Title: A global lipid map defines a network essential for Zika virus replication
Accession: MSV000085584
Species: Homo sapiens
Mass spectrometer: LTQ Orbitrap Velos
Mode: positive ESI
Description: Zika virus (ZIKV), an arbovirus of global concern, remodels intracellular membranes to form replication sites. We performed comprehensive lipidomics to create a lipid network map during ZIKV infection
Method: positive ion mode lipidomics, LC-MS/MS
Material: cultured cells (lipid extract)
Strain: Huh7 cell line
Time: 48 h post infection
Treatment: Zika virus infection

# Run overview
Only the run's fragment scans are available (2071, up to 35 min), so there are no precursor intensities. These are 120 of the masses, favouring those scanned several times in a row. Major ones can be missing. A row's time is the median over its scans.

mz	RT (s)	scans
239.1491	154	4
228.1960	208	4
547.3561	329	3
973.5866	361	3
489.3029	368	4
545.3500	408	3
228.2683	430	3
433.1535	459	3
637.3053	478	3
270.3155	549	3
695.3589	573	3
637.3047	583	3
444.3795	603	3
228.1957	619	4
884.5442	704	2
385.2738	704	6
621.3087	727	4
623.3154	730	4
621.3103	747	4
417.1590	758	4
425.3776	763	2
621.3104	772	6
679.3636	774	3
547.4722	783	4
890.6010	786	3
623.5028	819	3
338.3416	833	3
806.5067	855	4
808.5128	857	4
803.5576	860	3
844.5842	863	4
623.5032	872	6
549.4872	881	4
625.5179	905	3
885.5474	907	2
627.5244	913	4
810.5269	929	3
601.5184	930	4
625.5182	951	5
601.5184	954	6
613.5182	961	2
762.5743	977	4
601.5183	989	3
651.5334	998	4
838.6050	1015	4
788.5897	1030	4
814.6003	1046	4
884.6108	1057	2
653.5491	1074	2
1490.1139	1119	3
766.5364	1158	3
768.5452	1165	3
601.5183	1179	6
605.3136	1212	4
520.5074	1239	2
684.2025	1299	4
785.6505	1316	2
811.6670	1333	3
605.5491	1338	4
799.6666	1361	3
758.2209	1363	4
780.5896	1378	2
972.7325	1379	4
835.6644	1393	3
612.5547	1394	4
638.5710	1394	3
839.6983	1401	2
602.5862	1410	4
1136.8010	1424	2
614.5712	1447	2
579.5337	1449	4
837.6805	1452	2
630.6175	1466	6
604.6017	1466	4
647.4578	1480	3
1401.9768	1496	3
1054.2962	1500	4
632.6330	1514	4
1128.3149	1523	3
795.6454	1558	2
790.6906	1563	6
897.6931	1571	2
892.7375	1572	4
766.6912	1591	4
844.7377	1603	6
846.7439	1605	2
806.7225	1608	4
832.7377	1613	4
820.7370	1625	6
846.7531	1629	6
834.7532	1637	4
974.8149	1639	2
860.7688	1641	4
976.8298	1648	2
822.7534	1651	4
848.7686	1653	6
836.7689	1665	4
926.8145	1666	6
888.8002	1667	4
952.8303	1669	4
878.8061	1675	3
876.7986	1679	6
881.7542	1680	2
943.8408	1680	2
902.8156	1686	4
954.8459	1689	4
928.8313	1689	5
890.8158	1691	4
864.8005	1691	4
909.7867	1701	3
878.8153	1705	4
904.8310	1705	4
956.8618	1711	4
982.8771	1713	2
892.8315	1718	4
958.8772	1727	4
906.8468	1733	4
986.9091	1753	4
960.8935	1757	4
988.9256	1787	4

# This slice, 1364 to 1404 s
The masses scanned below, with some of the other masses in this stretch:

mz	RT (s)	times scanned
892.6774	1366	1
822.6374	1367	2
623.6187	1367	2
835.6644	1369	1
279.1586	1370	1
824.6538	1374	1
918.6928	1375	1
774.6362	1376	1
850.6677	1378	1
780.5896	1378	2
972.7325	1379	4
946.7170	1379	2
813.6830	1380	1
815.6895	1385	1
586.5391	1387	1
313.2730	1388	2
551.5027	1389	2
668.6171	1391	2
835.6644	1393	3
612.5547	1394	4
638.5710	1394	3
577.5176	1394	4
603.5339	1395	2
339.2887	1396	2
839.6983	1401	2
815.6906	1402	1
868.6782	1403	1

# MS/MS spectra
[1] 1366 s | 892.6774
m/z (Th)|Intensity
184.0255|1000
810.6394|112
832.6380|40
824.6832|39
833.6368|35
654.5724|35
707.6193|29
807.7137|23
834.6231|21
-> Composition C52H95NO8P+; not identified further. This scan alone may not settle the call.

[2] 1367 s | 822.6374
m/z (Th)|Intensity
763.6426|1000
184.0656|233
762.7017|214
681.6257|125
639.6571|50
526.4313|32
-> Ion formula probably C48H89NO7P+. This scan alone may not settle the call.

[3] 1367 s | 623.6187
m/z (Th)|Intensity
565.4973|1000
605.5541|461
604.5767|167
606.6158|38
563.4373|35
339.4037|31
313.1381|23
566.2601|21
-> Reads as inorganic or metal-containing ion. This scan alone may not settle the call.

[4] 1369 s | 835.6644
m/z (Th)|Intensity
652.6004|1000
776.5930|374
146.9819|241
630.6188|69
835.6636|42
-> Lipid SM 42:2;O2 (C47H93N2O6P, [M+Na]+); chains and positions are not fixed.
Fragment ions: m/z 146.9819 C2H5NaO4P+; m/z 630.6188 C42H80NO2+; m/z 776.5930 C44H84NNaO6P+; m/z 835.6636 C47H93N2NaO6P+ (precursor)

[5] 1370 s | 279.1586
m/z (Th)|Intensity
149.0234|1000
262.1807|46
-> C16H23O4+; most likely C16H22O4 as [M+H]+. No structure assigned. Likely class: Benzene and substituted derivatives.
Fragment ions: m/z 149.0234 C8H5O3+
Candidates for C16H22O4 [M+H]+, with the chance of each: Diisobutyl phthalate, CC(C)COC(=O)c1ccccc1C(=O)OCC(C)C: 29%; Dibutyl phthalate, CCCCOC(=O)c1ccccc1C(=O)OCCCC: 9%; Octyl hydrogen phthalate, CCCCCCCCOC(=O)c1ccccc1C(=O)O: 7%; other: 55%

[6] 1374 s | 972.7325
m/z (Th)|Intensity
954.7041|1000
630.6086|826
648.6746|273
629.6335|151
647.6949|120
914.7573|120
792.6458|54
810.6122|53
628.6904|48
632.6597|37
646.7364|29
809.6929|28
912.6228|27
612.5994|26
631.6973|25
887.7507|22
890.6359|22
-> Composition C54H102NO13+; not identified further.

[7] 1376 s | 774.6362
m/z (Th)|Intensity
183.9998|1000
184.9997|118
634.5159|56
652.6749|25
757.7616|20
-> Tentatively the lipid PC O-36:1 (C44H88NO7P, [M+H]+).
Fragment ions: m/z 183.9998 C3H7NO6P+; m/z 184.9997 C7H6O4P+; m/z 634.5159 C35H73NO6P+

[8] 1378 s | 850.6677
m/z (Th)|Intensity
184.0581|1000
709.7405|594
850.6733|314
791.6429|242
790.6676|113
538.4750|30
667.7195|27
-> Ion formula probably C50H93NO7P+. This scan alone may not settle the call.

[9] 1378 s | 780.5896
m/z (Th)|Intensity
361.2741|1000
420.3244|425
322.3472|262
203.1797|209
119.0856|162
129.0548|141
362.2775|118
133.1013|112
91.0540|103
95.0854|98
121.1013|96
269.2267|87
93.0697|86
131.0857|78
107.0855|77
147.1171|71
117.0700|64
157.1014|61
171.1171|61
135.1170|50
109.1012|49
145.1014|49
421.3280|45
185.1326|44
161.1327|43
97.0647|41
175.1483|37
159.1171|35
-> Composition C45H83NO7P+; not identified further. Likely class: Glycerophospholipids.
Fragment ions: m/z 91.0540 C7H7+; m/z 93.0697 C7H9+; m/z 95.0854 C7H11+; m/z 97.0647 C6H9O+; m/z 107.0855 C8H11+; m/z 109.1012 C8H13+; m/z 117.0700 C9H9+; m/z 119.0856 C9H11+; m/z 121.1013 C9H13+; m/z 129.0548 C6H9O3+; m/z 131.0857 C10H11+; m/z 133.1013 C10H13+; m/z 135.1170 C10H15+; m/z 145.1014 C11H13+; m/z 147.1171 C11H15+; m/z 157.1014 C12H13+; m/z 161.1327 C12H17+; m/z 171.1171 C13H15+; m/z 185.1326 C14H17+; m/z 203.1797 C15H23+; m/z 269.2267 C20H29+; m/z 322.3472 C22H44N+; m/z 361.2741 C23H37O3+; m/z 420.3244 C22H47NO4P+

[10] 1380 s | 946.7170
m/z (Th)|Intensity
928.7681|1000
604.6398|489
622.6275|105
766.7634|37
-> Composition C52H100NO13+; not identified further. This scan alone may not settle the call. Much of the strong signal is not assigned to this ion.

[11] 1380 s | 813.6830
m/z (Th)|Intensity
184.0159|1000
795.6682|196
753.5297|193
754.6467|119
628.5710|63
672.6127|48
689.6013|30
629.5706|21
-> C47H94N2O6P+; most likely C47H93N2O6P as [M+H]+. No structure assigned. Likely class: Sphingolipids. This scan alone may not settle the call.
Fragment ions: m/z 184.0159 C7H7NO3P+; m/z 754.6467 C45H89NO5P+

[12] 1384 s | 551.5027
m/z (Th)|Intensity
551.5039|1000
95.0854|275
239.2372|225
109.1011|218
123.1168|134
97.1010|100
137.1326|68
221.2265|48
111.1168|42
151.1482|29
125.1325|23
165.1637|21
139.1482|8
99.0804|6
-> Composition C35H67O4+; not identified further. Likely class: Glycerolipids.
Fragment ions: m/z 95.0854 C7H11+; m/z 97.1010 C7H13+; m/z 109.1011 C8H13+; m/z 111.1168 C8H15+; m/z 123.1168 C9H15+; m/z 125.1325 C9H17+; m/z 137.1326 C10H17+; m/z 151.1482 C11H19+; m/z 165.1637 C12H21+; m/z 221.2265 C16H29+; m/z 239.2372 C16H31O+; m/z 551.5039 C35H67O4+ (precursor)

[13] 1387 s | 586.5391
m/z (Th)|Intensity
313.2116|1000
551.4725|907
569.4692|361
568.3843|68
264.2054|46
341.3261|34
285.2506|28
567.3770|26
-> Ion formula probably C35H72NO5+. This scan alone may not settle the call. Much of the strong signal is not assigned to this ion.

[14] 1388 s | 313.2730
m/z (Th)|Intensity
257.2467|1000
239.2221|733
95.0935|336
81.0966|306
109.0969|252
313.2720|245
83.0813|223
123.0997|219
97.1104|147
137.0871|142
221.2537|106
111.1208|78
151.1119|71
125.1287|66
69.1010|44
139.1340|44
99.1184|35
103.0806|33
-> C19H37O3+; most likely C19H36O3 as [M+H]+. No structure assigned. Much of the strong signal is not assigned to this ion.

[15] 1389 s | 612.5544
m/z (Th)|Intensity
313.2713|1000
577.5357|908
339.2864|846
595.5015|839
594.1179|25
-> Ion formula probably C37H74NO5+.

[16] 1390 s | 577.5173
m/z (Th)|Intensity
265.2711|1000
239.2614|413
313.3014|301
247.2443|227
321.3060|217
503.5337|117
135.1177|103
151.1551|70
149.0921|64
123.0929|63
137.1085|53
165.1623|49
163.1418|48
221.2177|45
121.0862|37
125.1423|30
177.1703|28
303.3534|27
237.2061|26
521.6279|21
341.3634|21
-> Ion formula probably C37H69O4+.

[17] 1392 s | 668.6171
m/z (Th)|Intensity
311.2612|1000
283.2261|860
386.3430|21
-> Composition C41H82NO5+; not identified further. Likely class: Glycerolipids.
Fragment ions: m/z 283.2261 C17H31O3+; m/z 311.2612 C22H33N+•

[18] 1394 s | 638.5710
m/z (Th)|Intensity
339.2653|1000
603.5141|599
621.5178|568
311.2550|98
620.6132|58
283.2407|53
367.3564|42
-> Ion formula probably C39H76NO5+. This scan alone may not settle the call. Much of the strong signal is not assigned to this ion.

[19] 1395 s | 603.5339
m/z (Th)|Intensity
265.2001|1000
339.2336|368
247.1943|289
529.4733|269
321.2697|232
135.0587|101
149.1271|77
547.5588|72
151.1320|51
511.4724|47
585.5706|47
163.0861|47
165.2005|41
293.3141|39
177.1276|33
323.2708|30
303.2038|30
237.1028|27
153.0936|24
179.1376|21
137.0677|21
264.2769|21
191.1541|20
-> Ion formula probably C39H71O4+. Much of the strong signal is not assigned to this ion.

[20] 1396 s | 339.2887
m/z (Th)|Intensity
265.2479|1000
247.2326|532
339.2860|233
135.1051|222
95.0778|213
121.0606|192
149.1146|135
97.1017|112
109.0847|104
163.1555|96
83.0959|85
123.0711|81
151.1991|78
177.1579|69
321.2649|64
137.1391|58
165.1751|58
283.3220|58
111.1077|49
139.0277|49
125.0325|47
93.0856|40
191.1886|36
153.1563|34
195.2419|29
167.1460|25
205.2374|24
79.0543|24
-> Composition C21H39O3+; not identified further. This scan alone may not settle the call. Much of the strong signal is not assigned to this ion.

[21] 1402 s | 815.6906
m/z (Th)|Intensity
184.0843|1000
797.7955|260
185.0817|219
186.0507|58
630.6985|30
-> Tentatively the lipid SM 42:2;O2 (C47H93N2O6P, [M+H]+). What was isolated is the M+2 isotope of that ion.

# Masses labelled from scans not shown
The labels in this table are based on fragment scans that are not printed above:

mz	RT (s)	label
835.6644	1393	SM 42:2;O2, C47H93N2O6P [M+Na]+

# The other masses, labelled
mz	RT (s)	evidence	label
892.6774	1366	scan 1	probably C52H95NO8P+
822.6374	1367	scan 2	tentatively C48H89NO7P+
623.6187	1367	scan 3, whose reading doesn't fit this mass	not assigned
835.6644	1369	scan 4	SM 42:2;O2, C47H93N2O6P [M+Na]+
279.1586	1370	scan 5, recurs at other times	probably C16H22O4 [M+H]+ (perhaps background, or a peak's tail)
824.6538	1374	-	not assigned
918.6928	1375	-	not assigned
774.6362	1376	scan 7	tentatively PC O-36:1, C44H88NO7P [M+H]+
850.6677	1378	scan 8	tentatively C50H93NO7P+
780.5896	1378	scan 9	C45H83NO7P+
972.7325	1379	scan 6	probably C54H102NO13+
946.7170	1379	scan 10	probably C52H100NO13+ (the spectrum may be mixed)
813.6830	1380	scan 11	probably C47H93N2O6P [M+H]+
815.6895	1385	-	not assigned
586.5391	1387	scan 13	tentatively C35H72NO5+ (the spectrum may be mixed)
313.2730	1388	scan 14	probably C19H36O3 [M+H]+ (the spectrum may be mixed)
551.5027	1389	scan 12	C35H67O4+
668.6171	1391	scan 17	C41H82NO5+
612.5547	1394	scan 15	tentatively C37H74NO5+
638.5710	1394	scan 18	tentatively C39H76NO5+ (the spectrum may be mixed)
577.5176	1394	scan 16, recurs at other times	tentatively C37H69O4+ (perhaps background, or a peak's tail)
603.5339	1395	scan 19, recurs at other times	tentatively C39H71O4+ (the spectrum may be mixed) (perhaps background, or a peak's tail)
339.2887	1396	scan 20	probably C21H39O3+ (the spectrum may be mixed)
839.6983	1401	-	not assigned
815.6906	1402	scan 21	perhaps an isotope peak of C47H94N2O6P+
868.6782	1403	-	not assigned